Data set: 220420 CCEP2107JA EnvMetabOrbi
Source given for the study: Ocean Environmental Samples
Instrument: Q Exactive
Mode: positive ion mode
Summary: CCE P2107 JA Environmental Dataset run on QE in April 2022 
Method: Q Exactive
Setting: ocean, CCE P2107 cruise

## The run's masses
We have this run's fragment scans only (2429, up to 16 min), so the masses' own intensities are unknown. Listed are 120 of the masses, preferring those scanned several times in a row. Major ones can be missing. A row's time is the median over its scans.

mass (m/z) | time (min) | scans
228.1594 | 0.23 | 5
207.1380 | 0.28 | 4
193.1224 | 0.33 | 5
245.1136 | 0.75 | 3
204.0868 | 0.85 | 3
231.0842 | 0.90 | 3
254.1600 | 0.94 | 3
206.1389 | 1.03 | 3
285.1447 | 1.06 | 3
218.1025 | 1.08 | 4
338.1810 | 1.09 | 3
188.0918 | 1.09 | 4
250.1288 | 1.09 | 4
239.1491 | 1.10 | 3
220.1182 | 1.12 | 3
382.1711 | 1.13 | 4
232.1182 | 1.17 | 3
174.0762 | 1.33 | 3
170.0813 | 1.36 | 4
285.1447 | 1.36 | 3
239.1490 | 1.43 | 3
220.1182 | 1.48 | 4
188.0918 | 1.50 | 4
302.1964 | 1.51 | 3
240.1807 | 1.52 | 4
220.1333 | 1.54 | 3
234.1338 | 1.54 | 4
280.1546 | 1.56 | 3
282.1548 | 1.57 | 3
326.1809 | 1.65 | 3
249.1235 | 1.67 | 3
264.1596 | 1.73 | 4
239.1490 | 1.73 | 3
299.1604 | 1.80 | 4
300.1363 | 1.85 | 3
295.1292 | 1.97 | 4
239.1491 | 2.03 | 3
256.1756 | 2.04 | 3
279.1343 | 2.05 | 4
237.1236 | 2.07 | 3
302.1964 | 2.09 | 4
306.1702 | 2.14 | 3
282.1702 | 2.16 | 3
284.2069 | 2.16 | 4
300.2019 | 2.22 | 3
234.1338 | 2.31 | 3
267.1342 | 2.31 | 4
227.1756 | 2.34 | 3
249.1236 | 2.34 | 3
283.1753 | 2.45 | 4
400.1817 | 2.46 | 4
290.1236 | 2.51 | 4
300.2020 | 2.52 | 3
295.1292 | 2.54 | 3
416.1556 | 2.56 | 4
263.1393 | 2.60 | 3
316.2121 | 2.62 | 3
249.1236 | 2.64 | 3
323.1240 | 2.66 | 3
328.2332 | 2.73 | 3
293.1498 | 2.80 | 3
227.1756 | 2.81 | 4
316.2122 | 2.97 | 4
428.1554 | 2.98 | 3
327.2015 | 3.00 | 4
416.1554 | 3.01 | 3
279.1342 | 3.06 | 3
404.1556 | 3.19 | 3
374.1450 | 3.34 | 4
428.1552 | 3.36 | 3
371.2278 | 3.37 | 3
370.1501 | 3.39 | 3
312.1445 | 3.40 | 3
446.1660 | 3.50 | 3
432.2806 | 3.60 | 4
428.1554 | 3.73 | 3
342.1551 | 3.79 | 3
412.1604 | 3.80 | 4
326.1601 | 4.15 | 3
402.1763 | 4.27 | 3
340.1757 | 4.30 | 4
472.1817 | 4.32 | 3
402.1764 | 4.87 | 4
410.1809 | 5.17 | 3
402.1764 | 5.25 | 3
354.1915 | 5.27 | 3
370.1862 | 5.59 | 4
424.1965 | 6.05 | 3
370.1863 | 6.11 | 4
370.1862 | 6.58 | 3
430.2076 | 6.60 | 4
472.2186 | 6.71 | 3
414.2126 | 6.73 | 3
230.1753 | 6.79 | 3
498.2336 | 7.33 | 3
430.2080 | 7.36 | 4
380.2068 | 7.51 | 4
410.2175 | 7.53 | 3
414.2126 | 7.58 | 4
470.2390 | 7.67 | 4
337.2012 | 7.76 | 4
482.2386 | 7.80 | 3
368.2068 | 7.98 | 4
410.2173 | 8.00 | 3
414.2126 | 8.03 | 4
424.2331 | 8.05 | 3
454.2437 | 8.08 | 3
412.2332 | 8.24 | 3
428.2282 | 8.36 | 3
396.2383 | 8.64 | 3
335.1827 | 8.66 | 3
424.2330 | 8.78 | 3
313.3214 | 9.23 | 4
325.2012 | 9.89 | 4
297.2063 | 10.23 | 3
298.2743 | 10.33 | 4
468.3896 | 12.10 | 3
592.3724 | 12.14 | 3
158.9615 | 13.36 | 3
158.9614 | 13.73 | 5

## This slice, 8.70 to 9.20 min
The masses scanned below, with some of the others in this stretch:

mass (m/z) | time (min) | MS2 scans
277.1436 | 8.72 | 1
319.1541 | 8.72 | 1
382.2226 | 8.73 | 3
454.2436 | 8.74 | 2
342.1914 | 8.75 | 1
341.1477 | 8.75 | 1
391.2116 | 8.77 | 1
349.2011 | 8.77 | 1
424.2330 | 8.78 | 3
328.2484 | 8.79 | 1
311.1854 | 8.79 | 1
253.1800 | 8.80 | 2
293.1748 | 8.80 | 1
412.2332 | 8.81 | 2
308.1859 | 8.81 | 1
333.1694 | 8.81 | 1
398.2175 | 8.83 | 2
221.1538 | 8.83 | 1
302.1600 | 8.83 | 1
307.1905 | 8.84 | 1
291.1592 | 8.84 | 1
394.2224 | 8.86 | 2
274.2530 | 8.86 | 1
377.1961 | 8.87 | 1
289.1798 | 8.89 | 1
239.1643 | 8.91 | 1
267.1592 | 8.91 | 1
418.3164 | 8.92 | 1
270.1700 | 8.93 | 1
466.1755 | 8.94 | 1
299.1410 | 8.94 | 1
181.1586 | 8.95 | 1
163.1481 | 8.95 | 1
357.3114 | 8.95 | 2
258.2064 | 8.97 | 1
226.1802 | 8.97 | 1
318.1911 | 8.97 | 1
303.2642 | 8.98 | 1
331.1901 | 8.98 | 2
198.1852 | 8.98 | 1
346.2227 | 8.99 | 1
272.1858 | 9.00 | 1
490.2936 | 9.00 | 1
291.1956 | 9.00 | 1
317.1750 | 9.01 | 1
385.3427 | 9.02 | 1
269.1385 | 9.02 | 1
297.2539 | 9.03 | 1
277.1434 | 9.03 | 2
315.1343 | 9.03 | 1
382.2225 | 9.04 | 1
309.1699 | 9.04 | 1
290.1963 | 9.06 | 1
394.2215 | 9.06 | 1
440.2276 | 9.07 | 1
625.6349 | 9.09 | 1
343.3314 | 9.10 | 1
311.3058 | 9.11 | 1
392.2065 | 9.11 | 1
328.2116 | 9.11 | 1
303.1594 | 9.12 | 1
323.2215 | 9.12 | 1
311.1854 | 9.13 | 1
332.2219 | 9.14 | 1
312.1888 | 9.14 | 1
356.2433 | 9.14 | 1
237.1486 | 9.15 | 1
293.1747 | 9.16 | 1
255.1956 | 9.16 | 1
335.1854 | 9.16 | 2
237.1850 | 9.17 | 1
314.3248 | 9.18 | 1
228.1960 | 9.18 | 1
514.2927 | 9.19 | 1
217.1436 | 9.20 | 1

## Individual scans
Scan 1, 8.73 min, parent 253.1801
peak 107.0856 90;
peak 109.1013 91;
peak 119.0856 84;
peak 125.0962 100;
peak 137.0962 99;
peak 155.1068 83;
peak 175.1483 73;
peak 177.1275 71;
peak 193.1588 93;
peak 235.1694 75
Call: Peaks explained: 193.1588 C13H21O+, 137.0962 C9H13O+, 125.0962 C8H13O+, 119.0856 C9H11+, 109.1013 C8H13+, 107.0856 C8H11+. Ion formula C15H25O3+; adduct and structure open. (p = 1.00)

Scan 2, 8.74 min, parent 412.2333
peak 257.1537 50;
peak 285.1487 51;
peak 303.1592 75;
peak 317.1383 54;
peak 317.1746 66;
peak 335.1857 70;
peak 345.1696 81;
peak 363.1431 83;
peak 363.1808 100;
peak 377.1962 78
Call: Peaks explained: 377.1962 C21H29O6+, 363.1808 C20H27O6+, 345.1696 C20H25O5+. C21H34NO7+; most likely C21H30O7 as [M+NH4]+. No structure assigned. (p = 0.94)

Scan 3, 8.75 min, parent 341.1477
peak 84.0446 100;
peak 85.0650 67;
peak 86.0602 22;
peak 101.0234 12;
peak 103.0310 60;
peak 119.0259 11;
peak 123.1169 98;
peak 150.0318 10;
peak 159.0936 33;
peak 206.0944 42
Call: By mass alone: 123.1169 C9H15+, 101.0234 C4H5O3+, 86.0602 C4H8NO+, 85.0650 C5H9O+, 84.0446 C4H6NO+. Commonly read as 84.0446 (glutamate or glutamine fragment), though other structures fit. Formula: undetermined. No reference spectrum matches.

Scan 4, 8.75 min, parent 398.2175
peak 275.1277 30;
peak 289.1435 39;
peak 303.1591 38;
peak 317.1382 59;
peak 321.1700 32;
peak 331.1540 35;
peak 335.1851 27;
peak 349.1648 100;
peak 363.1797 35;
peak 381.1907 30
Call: Fragment formulas: 349.1648 C19H25O6+, 317.1382 C18H21O5+. C20H32NO7+; most likely C20H28O7 as [M+NH4]+. No structure assigned. (p = 0.97)

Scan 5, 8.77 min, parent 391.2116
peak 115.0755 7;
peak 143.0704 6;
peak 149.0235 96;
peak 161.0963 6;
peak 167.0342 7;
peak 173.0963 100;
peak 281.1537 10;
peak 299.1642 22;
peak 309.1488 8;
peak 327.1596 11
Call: Fragments: 327.1596 C20H23O4+, 299.1642 C19H23O3+, 173.0963 C12H13O+, 149.0235 C8H5O3+. Ion formula C22H31O6+; adduct and structure open. (p = 0.99)

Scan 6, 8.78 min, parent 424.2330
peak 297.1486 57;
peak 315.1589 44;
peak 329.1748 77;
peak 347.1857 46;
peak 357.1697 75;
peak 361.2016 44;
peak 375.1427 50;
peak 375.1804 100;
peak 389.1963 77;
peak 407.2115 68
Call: Fragments: 389.1963 C22H29O6+, 375.1804 C21H27O6+, 357.1697 C21H25O5+, 329.1748 C20H25O4+. C22H34NO7+; most likely C22H30O7 as [M+NH4]+. No structure assigned. (p = 0.94)

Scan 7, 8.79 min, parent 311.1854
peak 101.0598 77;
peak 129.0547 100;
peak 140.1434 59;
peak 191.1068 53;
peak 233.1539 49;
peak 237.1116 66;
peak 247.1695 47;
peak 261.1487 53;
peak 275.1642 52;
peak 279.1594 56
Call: Losses from the precursor: CH4O to 279.1594, 2 H2O to 275.1642, CH2O2 + H2O to 247.1695. Peaks explained: 279.1594 C16H23O4+, 261.1487 C16H21O3+, 237.1116 C13H17O4+, 191.1068 C12H15O2+, 129.0547 C6H9O3+, 101.0598 C5H9O2+. C17H27O5+; most likely C17H26O5 as [M+H]+. No structure assigned. (p = 0.83)

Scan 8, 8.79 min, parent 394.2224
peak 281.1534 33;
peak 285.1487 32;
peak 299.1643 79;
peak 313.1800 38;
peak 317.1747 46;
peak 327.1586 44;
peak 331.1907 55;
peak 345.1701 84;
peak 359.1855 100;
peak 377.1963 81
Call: Fragment formulas: 377.1963 C21H29O6+, 359.1855 C21H27O5+, 345.1701 C20H25O5+. C21H32NO6+; most likely C21H28O6 as [M+NH4]+. No structure assigned. (p = 0.97)

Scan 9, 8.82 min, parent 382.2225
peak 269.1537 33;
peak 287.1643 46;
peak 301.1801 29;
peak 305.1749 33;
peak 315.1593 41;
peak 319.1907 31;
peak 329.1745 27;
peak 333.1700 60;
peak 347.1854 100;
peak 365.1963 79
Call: Fragments: 365.1963 C20H29O6+, 347.1854 C20H27O5+, 333.1700 C19H25O5+. C20H32NO6+; most likely C20H28O6 as [M+NH4]+. No structure assigned. (p = 0.98)

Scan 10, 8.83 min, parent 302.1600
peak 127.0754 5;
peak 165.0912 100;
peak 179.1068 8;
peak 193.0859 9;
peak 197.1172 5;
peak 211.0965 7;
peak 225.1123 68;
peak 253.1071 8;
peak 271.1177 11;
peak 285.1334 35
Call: Peaks explained: 285.1334 C14H21O6+, 225.1123 C12H17O4+, 165.0912 C10H13O2+. C14H24NO6+; most likely C14H20O6 as [M+NH4]+. No structure assigned. (p = 0.92)

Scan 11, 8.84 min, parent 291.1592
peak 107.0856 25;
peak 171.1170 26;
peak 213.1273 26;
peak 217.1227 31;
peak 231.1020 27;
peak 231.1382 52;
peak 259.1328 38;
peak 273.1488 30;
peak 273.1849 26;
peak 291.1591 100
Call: Assigned ions: 259.1328 C16H19O3+, 231.1382 C15H19O2+, 217.1227 C14H17O2+. Ion formula C17H23O4+; adduct and structure open. (p = 1.00)

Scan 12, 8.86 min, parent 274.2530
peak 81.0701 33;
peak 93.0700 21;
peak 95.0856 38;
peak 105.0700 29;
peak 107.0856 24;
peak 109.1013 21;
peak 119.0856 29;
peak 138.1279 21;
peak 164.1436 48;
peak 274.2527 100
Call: Peaks explained: 164.1436 C11H18N+, 119.0856 C9H11+, 95.0856 C7H11+, 81.0701 C6H9+. C19H32N+; most likely C19H31N as [M+H]+. No structure assigned. (p = 0.74)

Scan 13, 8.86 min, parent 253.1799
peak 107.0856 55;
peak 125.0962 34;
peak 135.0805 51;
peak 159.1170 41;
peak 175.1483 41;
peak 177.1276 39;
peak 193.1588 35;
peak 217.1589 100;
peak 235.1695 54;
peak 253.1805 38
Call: Assigned product ions: 235.1695 C15H23O2+, 217.1589 C15H21O+, 107.0856 C8H11+. Ion formula C15H25O3+; adduct and structure open. (p = 1.00)

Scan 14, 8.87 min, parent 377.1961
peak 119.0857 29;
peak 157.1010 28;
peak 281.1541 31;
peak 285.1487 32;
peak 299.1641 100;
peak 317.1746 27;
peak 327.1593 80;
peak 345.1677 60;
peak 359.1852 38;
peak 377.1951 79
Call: Comes out with scan 2, and together they fit one molecule, C21H30O7, as [M+NH4]+ there and [M+H-H2O]+ here. So this ion is probably C21H29O6+.

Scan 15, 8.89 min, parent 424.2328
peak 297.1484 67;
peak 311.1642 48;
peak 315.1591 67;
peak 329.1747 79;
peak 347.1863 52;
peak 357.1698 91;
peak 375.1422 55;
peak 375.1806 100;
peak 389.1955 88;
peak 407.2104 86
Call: Fragment formulas: 389.1955 C22H29O6+, 375.1806 C21H27O6+, 357.1698 C21H25O5+. C22H34NO7+; most likely C22H30O7 as [M+NH4]+. No structure assigned. (p = 0.93)

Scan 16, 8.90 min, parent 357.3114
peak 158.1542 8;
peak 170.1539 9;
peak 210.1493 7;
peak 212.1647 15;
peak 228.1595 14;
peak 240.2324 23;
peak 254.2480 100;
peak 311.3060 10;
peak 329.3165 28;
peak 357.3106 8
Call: Fragment formulas: 329.3165 C19H41N2O2+, 254.2480 C16H32NO+. C20H41N2O3+; most likely C20H40N2O3 as [M+H]+. No structure assigned. (p = 0.92)

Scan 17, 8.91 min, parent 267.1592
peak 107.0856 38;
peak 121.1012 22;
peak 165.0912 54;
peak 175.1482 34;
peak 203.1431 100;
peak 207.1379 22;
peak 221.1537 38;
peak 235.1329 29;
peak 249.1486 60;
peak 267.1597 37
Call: Assigned product ions: 249.1486 C15H21O3+, 203.1431 C14H19O+, 165.0912 C10H13O2+. Ion formula C15H23O4+; adduct and structure open. (p = 1.00)

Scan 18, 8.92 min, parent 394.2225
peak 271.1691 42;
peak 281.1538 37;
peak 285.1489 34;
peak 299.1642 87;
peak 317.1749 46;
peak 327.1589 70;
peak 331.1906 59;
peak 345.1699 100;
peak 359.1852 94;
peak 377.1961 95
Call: Assigned product ions: 377.1961 C21H29O6+, 345.1699 C20H25O5+. C21H32NO6+; most likely C21H28O6 as [M+NH4]+. No structure assigned. (p = 0.96)

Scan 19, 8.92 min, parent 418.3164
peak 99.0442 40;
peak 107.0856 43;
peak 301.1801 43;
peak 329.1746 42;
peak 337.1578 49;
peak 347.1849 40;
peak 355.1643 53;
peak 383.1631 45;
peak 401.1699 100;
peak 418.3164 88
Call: Tentative composition C22H44NO6+. A better scan would help confirm this. (p = 0.71)

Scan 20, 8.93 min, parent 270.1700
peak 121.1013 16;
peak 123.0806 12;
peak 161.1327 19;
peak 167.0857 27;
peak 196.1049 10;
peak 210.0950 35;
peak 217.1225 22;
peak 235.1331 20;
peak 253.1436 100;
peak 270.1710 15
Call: Assigned ions: 253.1436 C14H21O4+, 167.0857 C13H11+. C14H24NO4+; most likely C14H20O4 as [M+NH4]+. No structure assigned. (p = 0.95).
Chance of each structure for C14H20O4 [M+NH4]+: CC1CCC2CC(=O)OC3OC4(C)CCC1C23O4 (0.12); Talaperoxide d, CC1(C)CCC(=O)C2(C)OOC3CC12CCC3=O (0.03); not listed (0.85)

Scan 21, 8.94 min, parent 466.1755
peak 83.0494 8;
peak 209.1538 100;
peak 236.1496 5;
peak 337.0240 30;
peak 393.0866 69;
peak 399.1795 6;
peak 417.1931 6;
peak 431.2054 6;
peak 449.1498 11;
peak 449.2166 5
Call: Losses from the precursor: NH3 to 449.1498. By mass alone: 83.0494 C5H7O+. Formula: undetermined. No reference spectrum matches.

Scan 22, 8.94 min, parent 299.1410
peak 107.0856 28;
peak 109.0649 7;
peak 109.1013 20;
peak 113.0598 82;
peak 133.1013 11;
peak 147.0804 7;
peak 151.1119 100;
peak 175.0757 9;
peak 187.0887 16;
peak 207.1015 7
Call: Candidate ion formulas, none certain: C15H24O4P+ 0.71. If right, neutral C15H23O4P, [M+H]+. If C15H24O4P+: assigned product ions: 151.1119 C10H15O+, 109.1013 C8H13+, 107.0856 C8H11+. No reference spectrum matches.

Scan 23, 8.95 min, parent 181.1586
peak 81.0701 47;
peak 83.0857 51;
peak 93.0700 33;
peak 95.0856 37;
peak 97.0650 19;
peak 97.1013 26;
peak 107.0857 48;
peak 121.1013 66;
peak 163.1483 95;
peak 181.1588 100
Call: Fragment formulas: 163.1483 C12H19+, 121.1013 C9H13+. Ion formula C12H21O+; adduct and structure open. (p = 1.00)

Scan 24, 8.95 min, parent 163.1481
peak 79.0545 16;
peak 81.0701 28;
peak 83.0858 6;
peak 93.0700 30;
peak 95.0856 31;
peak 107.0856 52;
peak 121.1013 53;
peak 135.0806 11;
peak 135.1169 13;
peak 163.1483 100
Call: Fragment formulas: 121.1013 C9H13+, 107.0856 C8H11+, 95.0856 C7H11+. Ion formula C12H19+; adduct and structure open. Possibly formed in the source. (p = 1.00)

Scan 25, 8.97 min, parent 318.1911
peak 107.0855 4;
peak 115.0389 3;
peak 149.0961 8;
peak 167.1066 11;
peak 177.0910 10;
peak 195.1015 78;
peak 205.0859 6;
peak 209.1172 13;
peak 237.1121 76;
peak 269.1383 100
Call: Fragment formulas: 269.1383 C14H21O5+, 237.1121 C13H17O4+, 209.1172 C12H17O3+, 167.1066 C10H15O2+. C15H28NO6+; most likely C15H24O6 as [M+NH4]+. No structure assigned. (p = 0.99)

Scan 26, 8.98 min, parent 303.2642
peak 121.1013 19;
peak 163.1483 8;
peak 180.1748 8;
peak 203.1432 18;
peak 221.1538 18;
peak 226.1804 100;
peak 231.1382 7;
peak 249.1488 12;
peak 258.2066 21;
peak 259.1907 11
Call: Losses from the precursor: C2H7N to 258.2066. Fragments: 258.2066 C14H28NO3+, 226.1804 C13H24NO2+. Tentative composition C16H35N2O3+. (p = 0.60)

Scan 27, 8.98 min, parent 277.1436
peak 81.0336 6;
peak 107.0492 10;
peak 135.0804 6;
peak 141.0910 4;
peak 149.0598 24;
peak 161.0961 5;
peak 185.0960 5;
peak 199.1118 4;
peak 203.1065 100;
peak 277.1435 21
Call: Assigned ions: 203.1065 C13H15O2+, 149.0598 C9H9O2+, 107.0492 C7H7O+. Ion formula C16H21O4+; adduct and structure open. (p = 1.00)

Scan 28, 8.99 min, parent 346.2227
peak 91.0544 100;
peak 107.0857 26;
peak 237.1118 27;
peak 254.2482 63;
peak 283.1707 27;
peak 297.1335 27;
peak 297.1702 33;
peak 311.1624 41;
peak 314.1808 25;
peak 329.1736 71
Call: Tentative composition C17H32NO6+. This ion alone may not settle the call. (p = 0.81)

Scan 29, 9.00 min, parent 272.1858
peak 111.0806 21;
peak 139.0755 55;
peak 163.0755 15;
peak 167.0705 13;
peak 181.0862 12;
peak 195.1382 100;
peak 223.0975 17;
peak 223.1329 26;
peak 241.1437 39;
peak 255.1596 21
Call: Fragment formulas: 241.1437 C13H21O4+, 195.1382 C12H19O2+, 139.0755 C8H11O2+. C14H26NO4+; most likely C14H22O4 as [M+NH4]+. No structure assigned. (p = 0.98)

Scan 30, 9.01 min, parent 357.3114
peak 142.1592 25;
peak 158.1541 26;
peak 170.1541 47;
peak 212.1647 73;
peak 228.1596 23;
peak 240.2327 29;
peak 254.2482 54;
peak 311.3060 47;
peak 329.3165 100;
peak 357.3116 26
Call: Peaks explained: 329.3165 C19H41N2O2+, 311.3060 C19H39N2O+, 254.2482 C16H32NO+, 240.2327 C15H30NO+, 212.1647 C12H22NO2+, 170.1541 C10H20NO+. C20H41N2O3+; most likely C20H40N2O3 as [M+H]+. No structure assigned. (p = 0.95)

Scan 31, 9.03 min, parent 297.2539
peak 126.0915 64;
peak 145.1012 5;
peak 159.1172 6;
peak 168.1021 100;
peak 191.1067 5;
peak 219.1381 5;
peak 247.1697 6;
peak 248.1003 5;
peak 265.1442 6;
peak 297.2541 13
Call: Fragments: 168.1021 C9H14NO2+, 159.1172 C12H15+, 145.1012 C11H13+, 126.0915 C7H12NO+. C17H33N2O2+; most likely C17H32N2O2 as [M+H]+. No structure assigned. (p = 0.89)

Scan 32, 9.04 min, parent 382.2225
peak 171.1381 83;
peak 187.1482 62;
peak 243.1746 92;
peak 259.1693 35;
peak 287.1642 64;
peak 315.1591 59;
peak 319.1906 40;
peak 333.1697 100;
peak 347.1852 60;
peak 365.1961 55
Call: Assigned product ions: 333.1697 C19H25O5+, 243.1746 C17H23O+. C20H32NO6+; most likely C20H28O6 as [M+NH4]+. No structure assigned. (p = 0.98)

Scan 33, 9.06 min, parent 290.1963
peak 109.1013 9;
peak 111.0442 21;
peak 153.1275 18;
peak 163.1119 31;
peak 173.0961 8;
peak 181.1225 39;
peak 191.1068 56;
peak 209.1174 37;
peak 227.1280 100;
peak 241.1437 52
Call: Peaks explained: 227.1280 C12H19O4+, 191.1068 C12H15O2+, 181.1225 C11H17O2+. Level 3: related to the [M+NH4]+ ion of 4-Oxododecanedioic acid, O=C(O)CCCCCCCC(=O)CCC(=O)O, with +C2H4 (+28.0313 Da). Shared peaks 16, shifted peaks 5. Likely C14H24O5, observed as [M+NH4]+. Treat the relationship as a lead only.

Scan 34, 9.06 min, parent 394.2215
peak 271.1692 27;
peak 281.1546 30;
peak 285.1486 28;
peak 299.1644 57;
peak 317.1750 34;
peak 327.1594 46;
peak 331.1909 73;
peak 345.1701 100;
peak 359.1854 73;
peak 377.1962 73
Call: Peaks explained: 377.1962 C21H29O6+, 359.1854 C21H27O5+, 345.1701 C20H25O5+, 331.1909 C20H27O4+. C21H32NO6+; most likely C21H28O6 as [M+NH4]+. No structure assigned. (p = 0.95)

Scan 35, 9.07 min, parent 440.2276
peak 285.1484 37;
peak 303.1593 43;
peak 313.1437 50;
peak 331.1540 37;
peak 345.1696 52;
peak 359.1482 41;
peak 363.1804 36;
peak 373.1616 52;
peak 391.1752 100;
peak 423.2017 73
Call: Fragment formulas: 423.2017 C22H31O8+, 391.1752 C21H27O7+, 345.1696 C20H25O5+, 313.1437 C19H21O4+. C22H34NO8+; most likely C22H30O8 as [M+NH4]+. No structure assigned. (p = 0.96)

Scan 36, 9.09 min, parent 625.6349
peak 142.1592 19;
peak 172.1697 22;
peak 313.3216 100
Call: Assigned ions: 313.3216 C19H41N2O+, 172.1697 C10H22NO+, 142.1592 C9H20N+. Tentative composition C38H81N4O2+. (p = 0.69)

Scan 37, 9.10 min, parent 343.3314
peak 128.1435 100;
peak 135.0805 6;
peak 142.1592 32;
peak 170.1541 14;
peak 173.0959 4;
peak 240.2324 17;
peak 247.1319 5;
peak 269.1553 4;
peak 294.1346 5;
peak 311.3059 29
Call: Losses from the precursor: CH4O to 311.3059. By mass alone: 170.1541 C10H20NO+, 142.1592 C9H20N+, 135.0805 C9H11O+, 128.1435 C8H18N+. Candidate ion formulas, none certain: C20H43N2O2+ 0.20. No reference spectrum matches.

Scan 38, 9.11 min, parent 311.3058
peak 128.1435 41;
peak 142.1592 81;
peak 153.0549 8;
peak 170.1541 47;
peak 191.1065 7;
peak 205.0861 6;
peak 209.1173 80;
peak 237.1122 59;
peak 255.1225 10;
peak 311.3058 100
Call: Tentative composition C19H39N2O+. This ion alone may not settle the call. (p = 0.68)

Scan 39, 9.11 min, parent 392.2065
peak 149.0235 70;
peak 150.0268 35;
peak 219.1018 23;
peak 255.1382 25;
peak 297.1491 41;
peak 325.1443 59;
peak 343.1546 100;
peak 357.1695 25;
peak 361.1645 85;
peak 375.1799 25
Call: C21H30NO6+; most likely C21H26O6 as [M+NH4]+. No structure assigned. (p = 0.97)

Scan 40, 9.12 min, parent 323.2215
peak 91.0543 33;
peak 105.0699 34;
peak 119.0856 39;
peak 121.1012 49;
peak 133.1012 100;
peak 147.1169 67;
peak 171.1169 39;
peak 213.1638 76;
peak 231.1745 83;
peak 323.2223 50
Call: Fragments: 231.1745 C16H23O+, 213.1638 C16H21+, 147.1169 C11H15+, 133.1012 C10H13+. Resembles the [M+H]+ spectrum of Dehydroepiandrosterone (CC12CCC3C(CC=C4CC(O)CCC43C)C1CCC2=O, m/z 289.2162); the precursor differs by +H2O2. (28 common, 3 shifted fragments) Likely C19H30O4, observed as [M+H]+. Treat the relationship as a lead only.

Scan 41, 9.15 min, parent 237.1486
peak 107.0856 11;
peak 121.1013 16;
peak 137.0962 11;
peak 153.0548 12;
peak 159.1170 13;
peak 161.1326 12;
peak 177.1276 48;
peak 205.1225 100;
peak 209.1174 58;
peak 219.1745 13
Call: Assigned product ions: 209.1174 C12H17O3+, 205.1225 C13H17O2+, 177.1276 C12H17O+, 121.1013 C9H13+. Ion formula C14H21O3+; adduct and structure open. (p = 1.00)

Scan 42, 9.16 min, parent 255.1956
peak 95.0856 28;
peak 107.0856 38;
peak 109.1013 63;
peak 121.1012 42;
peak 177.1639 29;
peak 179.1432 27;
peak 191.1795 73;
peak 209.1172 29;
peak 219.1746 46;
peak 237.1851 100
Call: Assigned ions: 237.1851 C15H25O2+, 191.1795 C14H23+. Ion formula C15H27O3+; adduct and structure open. (p = 1.00)

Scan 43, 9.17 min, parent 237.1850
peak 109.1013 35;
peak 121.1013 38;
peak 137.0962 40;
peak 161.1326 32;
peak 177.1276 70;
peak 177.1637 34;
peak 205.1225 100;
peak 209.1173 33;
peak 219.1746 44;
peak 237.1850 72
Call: Losses from the precursor: H2O to 219.1746, C2H4O2 to 177.1637. Ion formula C15H25O2+; adduct and structure open. (p = 1.00)

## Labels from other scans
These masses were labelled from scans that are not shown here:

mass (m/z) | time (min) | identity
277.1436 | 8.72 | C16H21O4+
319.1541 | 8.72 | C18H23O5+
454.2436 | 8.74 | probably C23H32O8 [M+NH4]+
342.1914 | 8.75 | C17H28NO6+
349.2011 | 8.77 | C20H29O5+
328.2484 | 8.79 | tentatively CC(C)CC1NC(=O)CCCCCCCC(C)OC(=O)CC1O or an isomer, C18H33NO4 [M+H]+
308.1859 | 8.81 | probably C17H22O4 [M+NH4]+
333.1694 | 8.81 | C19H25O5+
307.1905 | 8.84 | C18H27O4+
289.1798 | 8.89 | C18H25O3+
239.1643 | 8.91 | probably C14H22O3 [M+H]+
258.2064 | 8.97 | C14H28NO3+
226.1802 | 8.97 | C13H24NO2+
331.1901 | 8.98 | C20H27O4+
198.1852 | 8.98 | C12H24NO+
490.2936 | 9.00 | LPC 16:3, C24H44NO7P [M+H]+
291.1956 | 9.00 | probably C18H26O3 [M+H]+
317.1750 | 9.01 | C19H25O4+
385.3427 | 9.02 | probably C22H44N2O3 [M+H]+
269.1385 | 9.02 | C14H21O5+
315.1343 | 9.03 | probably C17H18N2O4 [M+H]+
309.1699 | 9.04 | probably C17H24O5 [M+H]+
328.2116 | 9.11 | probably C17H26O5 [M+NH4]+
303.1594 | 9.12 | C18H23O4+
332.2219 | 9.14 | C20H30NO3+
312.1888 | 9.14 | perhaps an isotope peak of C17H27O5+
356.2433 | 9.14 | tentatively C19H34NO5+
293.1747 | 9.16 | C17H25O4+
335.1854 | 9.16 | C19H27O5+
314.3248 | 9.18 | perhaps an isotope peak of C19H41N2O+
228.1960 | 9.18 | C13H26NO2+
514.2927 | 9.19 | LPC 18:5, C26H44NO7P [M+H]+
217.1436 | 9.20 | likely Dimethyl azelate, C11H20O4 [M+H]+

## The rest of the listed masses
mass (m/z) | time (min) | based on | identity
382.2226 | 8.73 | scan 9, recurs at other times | probably C20H28O6 [M+NH4]+ (perhaps background, or a peak's tail)
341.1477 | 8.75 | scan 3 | unlabelled
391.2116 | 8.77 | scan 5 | C22H31O6+
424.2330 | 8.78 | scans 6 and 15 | probably C22H30O7 [M+NH4]+
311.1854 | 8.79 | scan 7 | probably C17H26O5 [M+H]+
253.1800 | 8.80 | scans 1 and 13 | C15H25O3+
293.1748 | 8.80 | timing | probably [M+H-H2O]+ of the molecule that gives 311.1854 (C17H26O5)
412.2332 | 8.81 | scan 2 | probably C21H30O7 [M+NH4]+
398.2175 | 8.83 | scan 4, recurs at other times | probably C20H28O7 [M+NH4]+ (perhaps background, or a peak's tail)
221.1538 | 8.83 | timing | probably [M+H-H2O]+ of the molecule that gives 239.1643 (C14H22O3)
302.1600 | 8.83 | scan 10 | probably C14H20O6 [M+NH4]+
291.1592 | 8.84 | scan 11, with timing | probably [M+H]+ of the molecule that gives 308.1859 (C17H22O4)
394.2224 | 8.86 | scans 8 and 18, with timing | probably [M+NH4]+ of the molecule that gives 377.1961 (C21H28O6)
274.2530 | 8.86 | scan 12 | probably C19H31N [M+H]+
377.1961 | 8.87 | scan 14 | probably C21H28O6 [M+H]+
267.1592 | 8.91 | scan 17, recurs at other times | C15H23O4+ (perhaps background, or a peak's tail)
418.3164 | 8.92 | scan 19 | tentatively C22H44NO6+
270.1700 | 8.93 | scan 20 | probably C14H20O4 [M+NH4]+
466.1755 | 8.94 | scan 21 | unlabelled
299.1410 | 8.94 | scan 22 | unlabelled
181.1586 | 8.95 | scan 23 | C12H21O+
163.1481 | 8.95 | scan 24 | C12H19+
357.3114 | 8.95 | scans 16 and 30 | probably C20H40N2O3 [M+H]+
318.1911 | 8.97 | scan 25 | probably C15H24O6 [M+NH4]+
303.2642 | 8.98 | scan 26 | tentatively C16H35N2O3+
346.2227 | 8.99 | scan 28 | tentatively C17H32NO6+
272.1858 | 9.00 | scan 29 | probably C14H22O4 [M+NH4]+
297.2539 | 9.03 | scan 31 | probably C17H32N2O2 [M+H]+
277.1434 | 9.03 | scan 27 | C16H21O4+
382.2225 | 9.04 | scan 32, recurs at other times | probably C20H28O6 [M+NH4]+ (perhaps background, or a peak's tail)
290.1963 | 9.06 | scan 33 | probably C14H24O5 [M+NH4]+
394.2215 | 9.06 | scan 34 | probably C21H28O6 [M+NH4]+
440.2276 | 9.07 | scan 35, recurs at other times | probably C22H30O8 [M+NH4]+ (perhaps background, or a peak's tail)
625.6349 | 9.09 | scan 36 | tentatively C38H81N4O2+
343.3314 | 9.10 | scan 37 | unlabelled
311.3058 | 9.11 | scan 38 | tentatively C19H39N2O+
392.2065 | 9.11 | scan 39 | probably C21H26O6 [M+NH4]+
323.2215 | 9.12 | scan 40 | probably C19H30O4 [M+H]+
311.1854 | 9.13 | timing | probably [M+H]+ of the molecule that gives 328.2116 (C17H26O5)
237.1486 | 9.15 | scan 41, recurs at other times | C14H21O3+ (perhaps background, or a peak's tail)
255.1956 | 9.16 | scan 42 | C15H27O3+
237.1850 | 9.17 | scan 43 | C15H25O2+

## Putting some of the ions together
- At 8.79 min, 2 masses probably come from one molecule, C17H26O5: 311.1854 [M+H]+ and 293.1748 [M+H-H2O]+.
- At 8.81 min, 2 masses probably come from one molecule, C17H22O4: 308.1859 [M+NH4]+ and 291.1592 [M+H]+.
- At 8.87 min, 2 masses probably come from one molecule, C21H28O6: 377.1961 [M+H]+ and 394.2224 [M+NH4]+.
- At 8.91 min, 2 masses probably come from one molecule, C14H22O3: 239.1643 [M+H]+ and 221.1538 [M+H-H2O]+.
- At 9.11 min, 2 masses probably come from one molecule, C17H26O5: 328.2116 [M+NH4]+ and 311.1854 [M+H]+.